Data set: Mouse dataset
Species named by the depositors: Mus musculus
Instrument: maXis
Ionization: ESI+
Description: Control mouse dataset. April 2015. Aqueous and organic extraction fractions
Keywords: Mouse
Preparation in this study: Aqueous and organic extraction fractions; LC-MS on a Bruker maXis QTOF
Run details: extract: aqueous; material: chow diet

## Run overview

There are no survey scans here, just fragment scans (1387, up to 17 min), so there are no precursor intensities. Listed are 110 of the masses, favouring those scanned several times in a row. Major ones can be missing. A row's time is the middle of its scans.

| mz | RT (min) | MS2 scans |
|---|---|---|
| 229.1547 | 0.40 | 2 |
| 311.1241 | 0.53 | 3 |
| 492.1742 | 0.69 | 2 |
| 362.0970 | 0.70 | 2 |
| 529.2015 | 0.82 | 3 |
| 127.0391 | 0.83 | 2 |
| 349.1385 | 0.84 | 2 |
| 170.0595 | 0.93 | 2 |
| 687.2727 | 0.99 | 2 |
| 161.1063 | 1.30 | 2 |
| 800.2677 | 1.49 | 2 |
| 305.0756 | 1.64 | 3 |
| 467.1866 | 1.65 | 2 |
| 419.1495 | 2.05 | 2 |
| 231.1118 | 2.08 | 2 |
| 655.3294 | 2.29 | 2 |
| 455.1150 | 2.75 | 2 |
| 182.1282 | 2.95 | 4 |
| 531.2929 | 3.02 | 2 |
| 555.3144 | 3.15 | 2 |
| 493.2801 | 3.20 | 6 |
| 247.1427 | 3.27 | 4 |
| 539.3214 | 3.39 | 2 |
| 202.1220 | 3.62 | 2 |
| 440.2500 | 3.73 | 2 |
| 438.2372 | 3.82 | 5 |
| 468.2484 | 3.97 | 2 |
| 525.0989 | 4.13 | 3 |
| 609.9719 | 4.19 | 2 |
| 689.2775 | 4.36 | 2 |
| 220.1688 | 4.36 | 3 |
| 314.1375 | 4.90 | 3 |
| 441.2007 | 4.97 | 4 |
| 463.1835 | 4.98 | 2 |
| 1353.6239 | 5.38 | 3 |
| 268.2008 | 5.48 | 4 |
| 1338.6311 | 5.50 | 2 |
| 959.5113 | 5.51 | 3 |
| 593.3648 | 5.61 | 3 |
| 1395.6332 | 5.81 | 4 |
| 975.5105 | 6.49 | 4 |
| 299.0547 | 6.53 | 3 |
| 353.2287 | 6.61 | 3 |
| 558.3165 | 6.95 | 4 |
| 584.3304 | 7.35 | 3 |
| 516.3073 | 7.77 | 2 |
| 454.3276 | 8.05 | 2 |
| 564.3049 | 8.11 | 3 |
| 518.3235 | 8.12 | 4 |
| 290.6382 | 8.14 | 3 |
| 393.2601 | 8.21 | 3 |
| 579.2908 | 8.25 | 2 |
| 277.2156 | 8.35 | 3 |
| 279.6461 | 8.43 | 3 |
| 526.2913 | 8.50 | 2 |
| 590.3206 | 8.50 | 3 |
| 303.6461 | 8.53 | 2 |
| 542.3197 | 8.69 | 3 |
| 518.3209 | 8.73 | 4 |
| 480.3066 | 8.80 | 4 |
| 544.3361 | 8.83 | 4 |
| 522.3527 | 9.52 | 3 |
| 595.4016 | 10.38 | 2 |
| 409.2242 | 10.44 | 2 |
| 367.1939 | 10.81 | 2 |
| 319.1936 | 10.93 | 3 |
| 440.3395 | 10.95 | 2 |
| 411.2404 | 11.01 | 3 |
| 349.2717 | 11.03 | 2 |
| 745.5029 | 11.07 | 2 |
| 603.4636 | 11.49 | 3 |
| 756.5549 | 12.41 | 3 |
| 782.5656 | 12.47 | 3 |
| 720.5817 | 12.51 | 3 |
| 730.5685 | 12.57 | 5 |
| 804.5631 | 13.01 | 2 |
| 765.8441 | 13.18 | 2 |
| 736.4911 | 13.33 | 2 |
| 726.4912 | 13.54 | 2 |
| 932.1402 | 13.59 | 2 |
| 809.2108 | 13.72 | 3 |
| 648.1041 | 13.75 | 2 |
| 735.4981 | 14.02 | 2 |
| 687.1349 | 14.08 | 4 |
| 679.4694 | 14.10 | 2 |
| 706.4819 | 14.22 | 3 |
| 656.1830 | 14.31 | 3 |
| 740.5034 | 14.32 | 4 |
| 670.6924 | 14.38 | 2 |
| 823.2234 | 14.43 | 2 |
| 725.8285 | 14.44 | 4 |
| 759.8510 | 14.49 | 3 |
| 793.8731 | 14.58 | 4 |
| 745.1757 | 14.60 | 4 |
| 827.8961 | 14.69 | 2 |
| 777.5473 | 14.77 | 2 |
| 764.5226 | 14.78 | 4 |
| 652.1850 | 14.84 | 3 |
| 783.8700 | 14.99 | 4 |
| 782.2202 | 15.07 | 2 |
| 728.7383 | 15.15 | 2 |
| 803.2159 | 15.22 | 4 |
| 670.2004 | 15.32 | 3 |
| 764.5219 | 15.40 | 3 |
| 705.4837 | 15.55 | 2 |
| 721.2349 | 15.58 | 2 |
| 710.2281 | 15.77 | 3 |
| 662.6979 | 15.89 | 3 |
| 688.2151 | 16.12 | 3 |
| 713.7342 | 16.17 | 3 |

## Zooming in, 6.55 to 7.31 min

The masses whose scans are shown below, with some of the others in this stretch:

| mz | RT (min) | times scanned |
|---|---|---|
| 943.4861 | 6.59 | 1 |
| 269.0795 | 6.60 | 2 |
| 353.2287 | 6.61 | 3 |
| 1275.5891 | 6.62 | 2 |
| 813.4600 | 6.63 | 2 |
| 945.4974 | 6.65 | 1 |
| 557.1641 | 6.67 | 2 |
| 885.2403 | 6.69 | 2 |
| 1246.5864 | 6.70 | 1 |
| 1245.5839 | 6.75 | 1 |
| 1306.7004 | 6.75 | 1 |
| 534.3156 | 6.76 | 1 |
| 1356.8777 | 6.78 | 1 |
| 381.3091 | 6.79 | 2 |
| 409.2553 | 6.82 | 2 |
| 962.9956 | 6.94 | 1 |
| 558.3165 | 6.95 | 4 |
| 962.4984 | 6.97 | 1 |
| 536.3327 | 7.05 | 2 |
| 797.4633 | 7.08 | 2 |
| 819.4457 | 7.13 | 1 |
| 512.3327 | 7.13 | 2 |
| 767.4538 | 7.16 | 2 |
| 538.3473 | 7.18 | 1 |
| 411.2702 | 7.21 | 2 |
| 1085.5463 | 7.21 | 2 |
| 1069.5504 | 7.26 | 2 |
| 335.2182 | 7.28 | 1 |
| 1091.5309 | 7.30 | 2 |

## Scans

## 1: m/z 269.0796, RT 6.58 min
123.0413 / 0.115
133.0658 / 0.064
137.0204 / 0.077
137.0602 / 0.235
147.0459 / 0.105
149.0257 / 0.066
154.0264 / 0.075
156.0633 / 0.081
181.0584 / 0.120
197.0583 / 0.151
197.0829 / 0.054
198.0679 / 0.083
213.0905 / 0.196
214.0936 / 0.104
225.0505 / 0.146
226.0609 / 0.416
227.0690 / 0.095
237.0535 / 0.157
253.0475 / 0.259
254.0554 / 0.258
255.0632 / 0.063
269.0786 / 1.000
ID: C16H13O4+; most likely C16H12O4 as [M+H]+. No structure assigned.
Chance of each structure:
- isoformononetin, COc1ccc2c(=O)c(-c3ccc(O)cc3)coc2c1 as [M+H]+ (25%)
- Formononetin, COc1ccc(-c2coc3cc(O)ccc3c2=O)cc1 as [M+H]+ (14%)
- 6-hydroxy-3-(4-methoxyphenyl)chromen-4-one, COc1ccc(-c2coc3ccc(O)cc3c2=O)cc1 as [M+H]+ (5%)
- Sakuranetin, COc1cc(O)c2c(c1)OC(c1ccc(O)cc1)CC2=O as [M+H-H2O]+ (4%)
- not listed (52%)
Fragment ions:
- 269.0786 = precursor
- 255.0632 = C15H11O4+
- 254.0554 = C15H10O4+•
- 253.0475 = C15H9O4+
- 237.0535 = C15H9O3+
- 227.0690 = C14H11O3+
- 226.0609 = C14H10O3+•
- 213.0905 = C14H13O2+
- 198.0679 = C13H10O2+•
- 197.0583 = C13H9O2+
- 154.0264 = C7H6O4+•
- 137.0602 = C8H9O2+

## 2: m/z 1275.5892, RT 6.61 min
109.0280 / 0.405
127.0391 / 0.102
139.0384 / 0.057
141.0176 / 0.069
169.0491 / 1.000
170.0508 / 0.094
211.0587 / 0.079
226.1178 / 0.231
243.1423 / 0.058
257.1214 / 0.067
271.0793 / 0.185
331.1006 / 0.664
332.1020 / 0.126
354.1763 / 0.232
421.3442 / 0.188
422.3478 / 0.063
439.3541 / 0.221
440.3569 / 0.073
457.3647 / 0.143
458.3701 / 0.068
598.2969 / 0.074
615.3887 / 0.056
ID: Likely Soyasaponin Af, CC(=O)OCC1OC(OC2C(O)COC(OC3C(O)C(C)(C)CC4C5=CCC6C7(C)CCC(OC8OC(C(=O)O)C(O)C(O)C8OC8OC(CO)C(O)C(O)C8O)C(C)(CO)C7CCC6(C)C5(C)CCC43C)C2O)C(OC(C)=O)C(OC(C)=O)C1OC(C)=O or a close isomer (C61H94O28, [M+H]+).
Chance of each structure for C61H94O28 [M+H]+:
- Soyasaponin Af, CC(=O)OCC1OC(OC2C(O)COC(OC3C(O)C(C)(C)CC4C5=CCC6C7(C)CCC(OC8OC(C(=O)O)C(O)C(O)C8OC8OC(CO)C(O)C(O)C8O)C(C)(CO)C7CCC6(C)C5(C)CCC43C)C2O)C(OC(C)=O)C(OC(C)=O)C1OC(C)=O (46%)
- not listed (54%)
Fragment ions:
- 457.3647 = C30H49O3+
- 439.3541 = C30H47O2+
- 421.3442 = C30H45O+
- 331.1006 = C14H19O9+
- 271.0793 = C12H15O7+
- 257.1214 = C9H21O8+
- 211.0587 = C10H11O5+
- 169.0491 = C8H9O4+
- 141.0176 = C6H5O4+
- 139.0384 = C7H7O3+
- 127.0391 = C6H7O3+
- 109.0280 = C6H5O2+

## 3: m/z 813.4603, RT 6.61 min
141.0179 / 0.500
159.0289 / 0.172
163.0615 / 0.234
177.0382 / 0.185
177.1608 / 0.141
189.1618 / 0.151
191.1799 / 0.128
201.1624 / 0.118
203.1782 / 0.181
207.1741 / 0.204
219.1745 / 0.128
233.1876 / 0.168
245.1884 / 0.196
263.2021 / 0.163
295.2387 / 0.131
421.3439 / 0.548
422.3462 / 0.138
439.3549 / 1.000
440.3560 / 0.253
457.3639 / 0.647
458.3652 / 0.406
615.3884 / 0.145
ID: [M+H]+ of C42H68O15; a weak lead is Kudzusaponin SA1, CC1(C)CC2C3=CCC4C5(C)CCC(OC6OC(C(=O)O)C(O)C(O)C6OC6OC(CO)C(O)C(O)C6O)C(C)(CO)C5CCC4(C)C3(C)CCC2(C)C(O)C1O or something close to it.
Chance of each structure for C42H68O15 [M+H]+:
- Kudzusaponin SA1, CC1(C)CC2C3=CCC4C5(C)CCC(OC6OC(C(=O)O)C(O)C(O)C6OC6OC(CO)C(O)C(O)C6O)C(C)(CO)C5CCC4(C)C3(C)CCC2(C)C(O)C1O (35%)
- CC1(CO)CCC2(CO)C(O)CC3(C)C(=CCC4C5(C)CCC(OC6OC(C(=O)O)C(O)C(OC7OC(CO)C(O)C(O)C7O)C6O)C(C)(C)C5CCC43C)C2C1 (4%)
- CC1(CO)CC(O)C2(C)CCC3(C)C(=CCC4C5(C)CCC(OC6OC(C(=O)O)C(O)C(O)C6OC6OC(CO)C(O)C(O)C6O)C(C)(CO)C5CCC43C)C2C1 (4%)
- not listed (57%)
Fragment ions:
- 615.3884 = C36H55O8+
- 457.3639 = C30H49O3+
- 439.3549 = C30H47O2+
- 421.3439 = C30H45O+
- 245.1884 = C17H25O+
- 219.1745 = C15H23O+
- 207.1741 = C14H23O+
- 203.1782 = C15H23+
- 201.1624 = C15H21+
- 191.1799 = C14H23+
- 177.0382 = C6H9O6+
- 159.0289 = C6H7O5+
- 141.0179 = C6H5O4+

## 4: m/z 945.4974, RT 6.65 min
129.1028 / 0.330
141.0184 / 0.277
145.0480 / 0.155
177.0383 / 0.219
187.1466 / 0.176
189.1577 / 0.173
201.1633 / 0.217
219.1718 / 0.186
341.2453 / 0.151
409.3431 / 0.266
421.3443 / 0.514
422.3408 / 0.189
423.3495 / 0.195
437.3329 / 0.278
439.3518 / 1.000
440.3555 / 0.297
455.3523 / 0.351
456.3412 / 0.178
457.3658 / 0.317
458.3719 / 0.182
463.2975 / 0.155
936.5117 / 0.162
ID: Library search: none. No confident formula. Small ions: 141.0184 C6H5O4+, 129.1028 C6H13N2O+.

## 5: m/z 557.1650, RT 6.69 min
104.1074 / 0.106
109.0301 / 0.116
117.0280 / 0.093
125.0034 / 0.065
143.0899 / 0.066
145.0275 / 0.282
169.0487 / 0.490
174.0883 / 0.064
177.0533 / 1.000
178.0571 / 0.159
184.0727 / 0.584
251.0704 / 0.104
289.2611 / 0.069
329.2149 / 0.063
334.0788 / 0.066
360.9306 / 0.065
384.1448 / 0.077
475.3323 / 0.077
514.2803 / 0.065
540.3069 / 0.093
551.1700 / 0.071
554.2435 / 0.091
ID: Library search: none. No confident formula. Small ions: 104.1074 C5H14NO+.

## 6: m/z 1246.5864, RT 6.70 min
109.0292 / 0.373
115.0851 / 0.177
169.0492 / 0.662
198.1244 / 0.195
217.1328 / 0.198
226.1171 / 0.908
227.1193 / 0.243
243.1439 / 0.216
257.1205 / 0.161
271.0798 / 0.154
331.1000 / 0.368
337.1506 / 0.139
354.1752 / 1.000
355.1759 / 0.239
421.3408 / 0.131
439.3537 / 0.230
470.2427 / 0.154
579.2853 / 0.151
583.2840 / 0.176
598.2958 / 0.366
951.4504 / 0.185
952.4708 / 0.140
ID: Tentative composition C60H93O27+. What was isolated is the M+1 isotope of that ion.

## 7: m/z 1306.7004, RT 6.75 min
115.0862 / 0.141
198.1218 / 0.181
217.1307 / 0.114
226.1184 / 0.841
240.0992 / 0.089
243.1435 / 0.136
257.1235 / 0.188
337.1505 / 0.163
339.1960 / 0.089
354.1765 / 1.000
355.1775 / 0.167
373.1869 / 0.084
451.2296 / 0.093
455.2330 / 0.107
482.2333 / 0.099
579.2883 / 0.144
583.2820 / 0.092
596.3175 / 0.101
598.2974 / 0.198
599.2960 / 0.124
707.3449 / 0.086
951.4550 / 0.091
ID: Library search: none. No confident formula. Small ions: 115.0862 C5H11N2O+.

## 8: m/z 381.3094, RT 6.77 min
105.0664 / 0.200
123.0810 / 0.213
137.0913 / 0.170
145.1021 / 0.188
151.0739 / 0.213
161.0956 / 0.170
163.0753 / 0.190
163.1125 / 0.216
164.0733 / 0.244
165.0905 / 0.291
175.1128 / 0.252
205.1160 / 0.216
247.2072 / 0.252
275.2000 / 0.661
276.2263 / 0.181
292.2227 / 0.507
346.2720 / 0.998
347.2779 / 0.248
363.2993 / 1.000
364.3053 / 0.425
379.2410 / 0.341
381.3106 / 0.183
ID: Tentative composition C22H41N2O3+.

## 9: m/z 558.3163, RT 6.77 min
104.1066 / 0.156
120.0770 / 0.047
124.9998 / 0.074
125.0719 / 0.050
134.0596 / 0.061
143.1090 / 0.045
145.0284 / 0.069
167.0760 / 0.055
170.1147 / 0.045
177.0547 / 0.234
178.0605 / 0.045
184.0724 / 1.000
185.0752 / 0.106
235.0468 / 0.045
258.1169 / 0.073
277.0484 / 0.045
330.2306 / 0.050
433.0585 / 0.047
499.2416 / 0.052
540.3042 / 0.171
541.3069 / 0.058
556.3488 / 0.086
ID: Tentative composition C28H49NO8P+.
Fragment ions:
- 540.3042 = C28H47NO7P+
- 499.2416 = C25H40O8P+
- 184.0724 = C5H15NO4P+
- 177.0547 = C10H9O3+
- 145.0284 = C9H5O2+
- 134.0596 = C8H8NO+
- 124.9998 = C2H6O4P+
- 104.1066 = C5H14NO+

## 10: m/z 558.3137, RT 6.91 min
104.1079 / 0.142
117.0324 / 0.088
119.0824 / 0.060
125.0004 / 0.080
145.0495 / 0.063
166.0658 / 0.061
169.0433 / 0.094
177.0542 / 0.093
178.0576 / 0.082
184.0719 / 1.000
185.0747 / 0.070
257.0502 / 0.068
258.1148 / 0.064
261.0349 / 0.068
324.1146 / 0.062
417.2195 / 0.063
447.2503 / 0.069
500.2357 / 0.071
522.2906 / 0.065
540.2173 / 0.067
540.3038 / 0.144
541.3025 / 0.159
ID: Tentative composition C28H49NO8P+. A better scan would help confirm this.
Fragment ions:
- 540.3038 = C28H47NO7P+
- 447.2503 = C22H40O7P+
- 184.0719 = C5H15NO4P+
- 177.0542 = C10H9O3+
- 145.0495 = C6H9O4+
- 125.0004 = C2H6O4P+
- 117.0324 = C8H5O+

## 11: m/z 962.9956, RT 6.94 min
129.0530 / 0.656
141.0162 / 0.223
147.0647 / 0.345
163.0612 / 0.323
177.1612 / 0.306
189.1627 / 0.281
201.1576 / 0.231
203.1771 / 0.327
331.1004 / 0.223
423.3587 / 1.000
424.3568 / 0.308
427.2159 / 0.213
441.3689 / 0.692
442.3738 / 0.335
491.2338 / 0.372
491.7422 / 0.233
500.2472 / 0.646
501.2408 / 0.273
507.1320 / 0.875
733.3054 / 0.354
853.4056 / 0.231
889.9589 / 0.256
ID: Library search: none. No confident formula.

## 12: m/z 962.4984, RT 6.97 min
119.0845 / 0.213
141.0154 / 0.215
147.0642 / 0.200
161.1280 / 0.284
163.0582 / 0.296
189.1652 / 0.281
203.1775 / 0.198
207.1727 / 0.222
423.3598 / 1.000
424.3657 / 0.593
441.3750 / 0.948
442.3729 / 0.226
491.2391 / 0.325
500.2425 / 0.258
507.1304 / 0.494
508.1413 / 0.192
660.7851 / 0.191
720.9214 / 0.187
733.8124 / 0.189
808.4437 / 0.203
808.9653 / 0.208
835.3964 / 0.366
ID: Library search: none. No confident formula. Small ions: 119.0845 C9H11+.

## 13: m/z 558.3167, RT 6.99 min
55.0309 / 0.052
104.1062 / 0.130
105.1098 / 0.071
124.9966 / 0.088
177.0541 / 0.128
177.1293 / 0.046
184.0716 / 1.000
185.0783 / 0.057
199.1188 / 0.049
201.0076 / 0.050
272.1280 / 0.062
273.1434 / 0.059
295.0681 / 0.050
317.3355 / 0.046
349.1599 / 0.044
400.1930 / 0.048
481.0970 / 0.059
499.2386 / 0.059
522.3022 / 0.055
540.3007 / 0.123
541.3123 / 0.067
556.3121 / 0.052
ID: C28H49NO8P+; most likely C28H48NO8P as [M+H]+. No structure assigned.
Fragment ions:
- 272.1280 = C16H18NO3+
- 177.0541 = C10H9O3+
- 104.1062 = C5H14NO+

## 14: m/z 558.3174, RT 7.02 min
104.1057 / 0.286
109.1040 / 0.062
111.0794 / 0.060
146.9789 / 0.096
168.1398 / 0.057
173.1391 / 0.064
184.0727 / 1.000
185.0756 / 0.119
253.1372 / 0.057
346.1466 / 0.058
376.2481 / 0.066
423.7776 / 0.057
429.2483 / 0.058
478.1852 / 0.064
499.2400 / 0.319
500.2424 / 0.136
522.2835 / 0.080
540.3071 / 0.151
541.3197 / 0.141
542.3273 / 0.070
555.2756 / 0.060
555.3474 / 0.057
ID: Tentative composition C28H49NO8P+. Class: Glycerophospholipids.
Fragment ions:
- 540.3071 = C28H47NO7P+
- 376.2481 = C22H34NO4+
- 184.0727 = C5H15NO4P+
- 111.0794 = C7H11O+
- 104.1057 = C5H14NO+

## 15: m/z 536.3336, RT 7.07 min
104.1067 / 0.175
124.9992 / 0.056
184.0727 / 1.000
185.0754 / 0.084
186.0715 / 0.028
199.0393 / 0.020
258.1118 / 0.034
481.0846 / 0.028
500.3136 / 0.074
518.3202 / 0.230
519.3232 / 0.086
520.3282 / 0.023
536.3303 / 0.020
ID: C26H51NO8P+; most likely C26H50NO8P as [M+H]+. No structure assigned.
Fragment ions:
- 536.3303 = precursor
- 518.3202 = C26H49NO7P+
- 500.3136 = C26H47NO6P+
- 184.0727 = C5H15NO4P+
- 124.9992 = C2H6O4P+
- 104.1067 = C5H14NO+

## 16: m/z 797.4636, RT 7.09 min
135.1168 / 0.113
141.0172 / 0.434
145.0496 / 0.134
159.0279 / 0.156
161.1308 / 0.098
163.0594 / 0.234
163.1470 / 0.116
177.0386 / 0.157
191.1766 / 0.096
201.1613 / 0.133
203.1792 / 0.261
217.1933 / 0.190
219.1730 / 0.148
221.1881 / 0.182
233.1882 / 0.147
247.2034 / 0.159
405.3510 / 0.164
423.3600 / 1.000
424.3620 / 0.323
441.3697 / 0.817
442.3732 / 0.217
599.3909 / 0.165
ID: [M+H]+ of C42H68O14; a weak lead is Soyasaponin III, CC1(C)CC(O)C2(C)CCC3(C)C(=CCC4C5(C)CCC(OC6OC(C(=O)O)C(O)C(O)C6OC6OC(CO)C(O)C(O)C6O)C(C)(CO)C5CCC43C)C2C1 or something close to it.
Fragment ions:
- 599.3909 = C36H55O7+
- 441.3697 = C30H49O2+
- 423.3600 = C30H47O+
- 405.3510 = C30H45+
- 233.1882 = C16H25O+
- 221.1881 = C15H25O+
- 219.1730 = C15H23O+
- 217.1933 = C16H25+
- 203.1792 = C15H23+
- 177.0386 = C6H9O6+
- 163.1470 = C12H19+
- 163.0594 = C6H11O5+
- 159.0279 = C6H7O5+
- 145.0496 = C6H9O4+
- 141.0172 = C6H5O4+
- 135.1168 = C10H15+

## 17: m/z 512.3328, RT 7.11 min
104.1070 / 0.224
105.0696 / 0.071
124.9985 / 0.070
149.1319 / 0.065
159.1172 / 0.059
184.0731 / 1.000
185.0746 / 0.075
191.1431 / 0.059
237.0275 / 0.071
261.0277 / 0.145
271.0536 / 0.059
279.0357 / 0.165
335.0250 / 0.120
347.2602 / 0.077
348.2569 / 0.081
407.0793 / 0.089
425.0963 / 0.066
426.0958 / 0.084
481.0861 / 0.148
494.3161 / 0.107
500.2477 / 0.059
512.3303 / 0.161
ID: Tentative composition C24H51NO8P+.
Fragment ions:
- 512.3303 = precursor
- 191.1431 = C13H19O+
- 184.0731 = C5H15NO4P+
- 159.1172 = C12H15+
- 149.1319 = C11H17+
- 105.0696 = C8H9+
- 104.1070 = C5H14NO+

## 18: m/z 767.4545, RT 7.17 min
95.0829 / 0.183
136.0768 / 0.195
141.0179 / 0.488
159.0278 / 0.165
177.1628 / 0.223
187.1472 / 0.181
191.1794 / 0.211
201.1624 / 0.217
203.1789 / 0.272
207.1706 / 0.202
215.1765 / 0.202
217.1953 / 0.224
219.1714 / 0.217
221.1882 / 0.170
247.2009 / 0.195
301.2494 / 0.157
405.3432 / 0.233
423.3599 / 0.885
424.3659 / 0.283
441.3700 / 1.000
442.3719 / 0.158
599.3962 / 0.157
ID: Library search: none. No confident formula.

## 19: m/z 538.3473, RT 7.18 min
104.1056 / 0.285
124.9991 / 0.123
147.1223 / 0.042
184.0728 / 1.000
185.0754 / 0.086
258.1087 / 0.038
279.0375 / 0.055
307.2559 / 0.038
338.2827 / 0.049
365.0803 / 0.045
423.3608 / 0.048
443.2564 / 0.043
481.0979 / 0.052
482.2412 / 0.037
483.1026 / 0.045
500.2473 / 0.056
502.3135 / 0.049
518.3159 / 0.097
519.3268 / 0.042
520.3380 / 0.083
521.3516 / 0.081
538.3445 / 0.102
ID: C26H53NO8P+; most likely C26H52NO8P as [M+H]+. No structure assigned. A better scan would help confirm this.
Fragment ions:
- 538.3445 = precursor
- 520.3380 = C26H51NO7P+
- 443.2564 = C23H40O6P+
- 423.3608 = C23H52O4P+
- 184.0728 = C5H15NO4P+
- 124.9991 = C2H6O4P+

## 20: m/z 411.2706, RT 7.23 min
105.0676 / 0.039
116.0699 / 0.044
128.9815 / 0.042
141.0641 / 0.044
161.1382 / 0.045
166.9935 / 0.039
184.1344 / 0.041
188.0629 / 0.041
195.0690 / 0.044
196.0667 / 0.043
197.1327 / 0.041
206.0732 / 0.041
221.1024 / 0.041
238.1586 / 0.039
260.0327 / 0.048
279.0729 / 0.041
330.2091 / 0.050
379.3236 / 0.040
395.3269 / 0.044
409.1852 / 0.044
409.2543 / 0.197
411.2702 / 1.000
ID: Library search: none. No confident formula. Small ions: 116.0699 C5H10NO2+.

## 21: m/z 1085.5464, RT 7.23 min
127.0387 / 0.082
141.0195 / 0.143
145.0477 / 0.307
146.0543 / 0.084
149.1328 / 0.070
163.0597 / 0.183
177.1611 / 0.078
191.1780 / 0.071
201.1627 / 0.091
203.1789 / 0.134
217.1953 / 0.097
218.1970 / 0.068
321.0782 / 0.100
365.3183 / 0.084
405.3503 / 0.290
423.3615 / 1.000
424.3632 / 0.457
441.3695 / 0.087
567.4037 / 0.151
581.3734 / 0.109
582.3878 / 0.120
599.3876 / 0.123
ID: [M+H]+ of C54H84O22; a weak lead is CC1=C(O)C(=O)CC(OC2CC(C)(C)CC3C4=CCC5C6(C)CCC(OC7OC(C(=O)O)C(O)C(O)C7OC7OC(CO)C(O)C(O)C7OC7OC(CO)C(O)C(O)C7O)C(C)(CO)C6CCC5(C)C4(C)CCC23C)O1 or something close to it.
Fragment ions:
- 441.3695 = C30H49O2+
- 423.3615 = C30H47O+
- 405.3503 = C30H45+
- 365.3183 = C27H41+
- 217.1953 = C16H25+
- 203.1789 = C15H23+
- 201.1627 = C15H21+
- 191.1780 = C14H23+
- 163.0597 = C6H11O5+
- 149.1328 = C11H17+
- 127.0387 = C6H7O3+

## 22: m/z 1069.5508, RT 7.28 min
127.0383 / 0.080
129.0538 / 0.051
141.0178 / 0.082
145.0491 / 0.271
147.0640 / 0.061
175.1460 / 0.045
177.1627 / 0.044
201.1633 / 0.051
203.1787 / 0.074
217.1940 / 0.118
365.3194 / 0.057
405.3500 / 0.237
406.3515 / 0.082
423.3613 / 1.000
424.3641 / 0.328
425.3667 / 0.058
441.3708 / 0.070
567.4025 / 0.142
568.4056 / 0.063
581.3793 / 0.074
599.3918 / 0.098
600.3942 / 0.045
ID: Likely Soyasaponin bg, CC1=C(O)C(=O)CC(OC2CC(C)(C)CC3C4=CCC5C6(C)CCC(OC7OC(C(=O)O)C(O)C(O)C7OC7OC(CO)C(O)C(O)C7OC7OC(C)C(O)C(O)C7O)C(C)(CO)C6CCC5(C)C4(C)CCC23C)O1 or a close isomer (C54H84O21, [M+H]+).
Fragment ions:
- 599.3918 = C36H55O7+
- 441.3708 = C30H49O2+
- 423.3613 = C30H47O+
- 405.3500 = C30H45+
- 365.3194 = C27H41+
- 217.1940 = C16H25+
- 203.1787 = C15H23+
- 201.1633 = C15H21+
- 177.1627 = C13H21+
- 147.0640 = C6H11O4+
- 145.0491 = C6H9O4+
- 141.0178 = C6H5O4+
- 129.0538 = C6H9O3+
- 127.0383 = C6H7O3+

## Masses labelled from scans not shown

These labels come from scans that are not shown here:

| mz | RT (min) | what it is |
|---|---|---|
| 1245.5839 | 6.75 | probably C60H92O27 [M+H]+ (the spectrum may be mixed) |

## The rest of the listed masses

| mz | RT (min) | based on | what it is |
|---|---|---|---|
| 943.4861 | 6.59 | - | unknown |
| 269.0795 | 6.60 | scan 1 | probably C16H12O4 [M+H]+ |
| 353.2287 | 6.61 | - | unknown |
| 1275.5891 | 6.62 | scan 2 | likely Soyasaponin Af or an isomer, C61H94O28 [M+H]+ |
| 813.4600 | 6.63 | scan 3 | tentatively Kudzusaponin SA1 or an isomer, C42H68O15 [M+H]+ |
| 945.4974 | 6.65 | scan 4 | unknown |
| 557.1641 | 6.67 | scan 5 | unknown |
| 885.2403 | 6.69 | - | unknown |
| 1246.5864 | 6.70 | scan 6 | perhaps an isotope peak of C60H93O27+ |
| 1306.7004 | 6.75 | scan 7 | unknown |
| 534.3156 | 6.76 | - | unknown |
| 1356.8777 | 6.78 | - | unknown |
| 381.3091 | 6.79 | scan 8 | tentatively C22H41N2O3+ |
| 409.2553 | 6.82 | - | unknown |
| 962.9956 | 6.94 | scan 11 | unknown |
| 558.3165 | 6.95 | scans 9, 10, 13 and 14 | probably C28H48NO8P [M+H]+ |
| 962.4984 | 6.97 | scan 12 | unknown |
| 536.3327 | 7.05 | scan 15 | probably C26H50NO8P [M+H]+ |
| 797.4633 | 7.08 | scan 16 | tentatively Soyasaponin III or an isomer, C42H68O14 [M+H]+ |
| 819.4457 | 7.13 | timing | probably [M+Na]+ of the molecule that gives 797.4633 (tentatively Soyasaponin III or an isomer) |
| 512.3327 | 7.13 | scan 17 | tentatively C24H51NO8P+ |
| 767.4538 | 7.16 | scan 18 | unknown |
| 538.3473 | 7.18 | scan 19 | probably C26H52NO8P [M+H]+ |
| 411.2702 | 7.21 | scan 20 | unknown |
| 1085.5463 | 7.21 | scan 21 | tentatively CC1=C(O)C(=O)CC(OC2CC(C)(C)CC3C4=CCC5C6(C)CCC(OC7OC(C(=O)O)C(O)C(O)C7OC7OC(CO)C(O)C(O)C7OC7OC(CO)C(O)C(O)C7O)C(C)(CO)C6CCC5(C)C4(C)CCC23C)O1 or an isomer, C54H84O22 [M+H]+ |
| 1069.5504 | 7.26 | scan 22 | likely Soyasaponin bg or an isomer, C54H84O21 [M+H]+ |
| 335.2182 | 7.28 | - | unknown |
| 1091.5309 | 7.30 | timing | probably [M+Na]+ of the molecule that gives 1069.5504 (likely Soyasaponin bg or an isomer) |

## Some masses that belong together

- At 7.08 min, 2 masses probably come from one molecule, tentatively Soyasaponin III or an isomer (C42H68O14): 797.4633 [M+H]+ and 819.4457 [M+Na]+.
- At 7.26 min, 2 masses probably come from one molecule, likely Soyasaponin bg or an isomer (C54H84O21): 1069.5504 [M+H]+ and 1091.5309 [M+Na]+.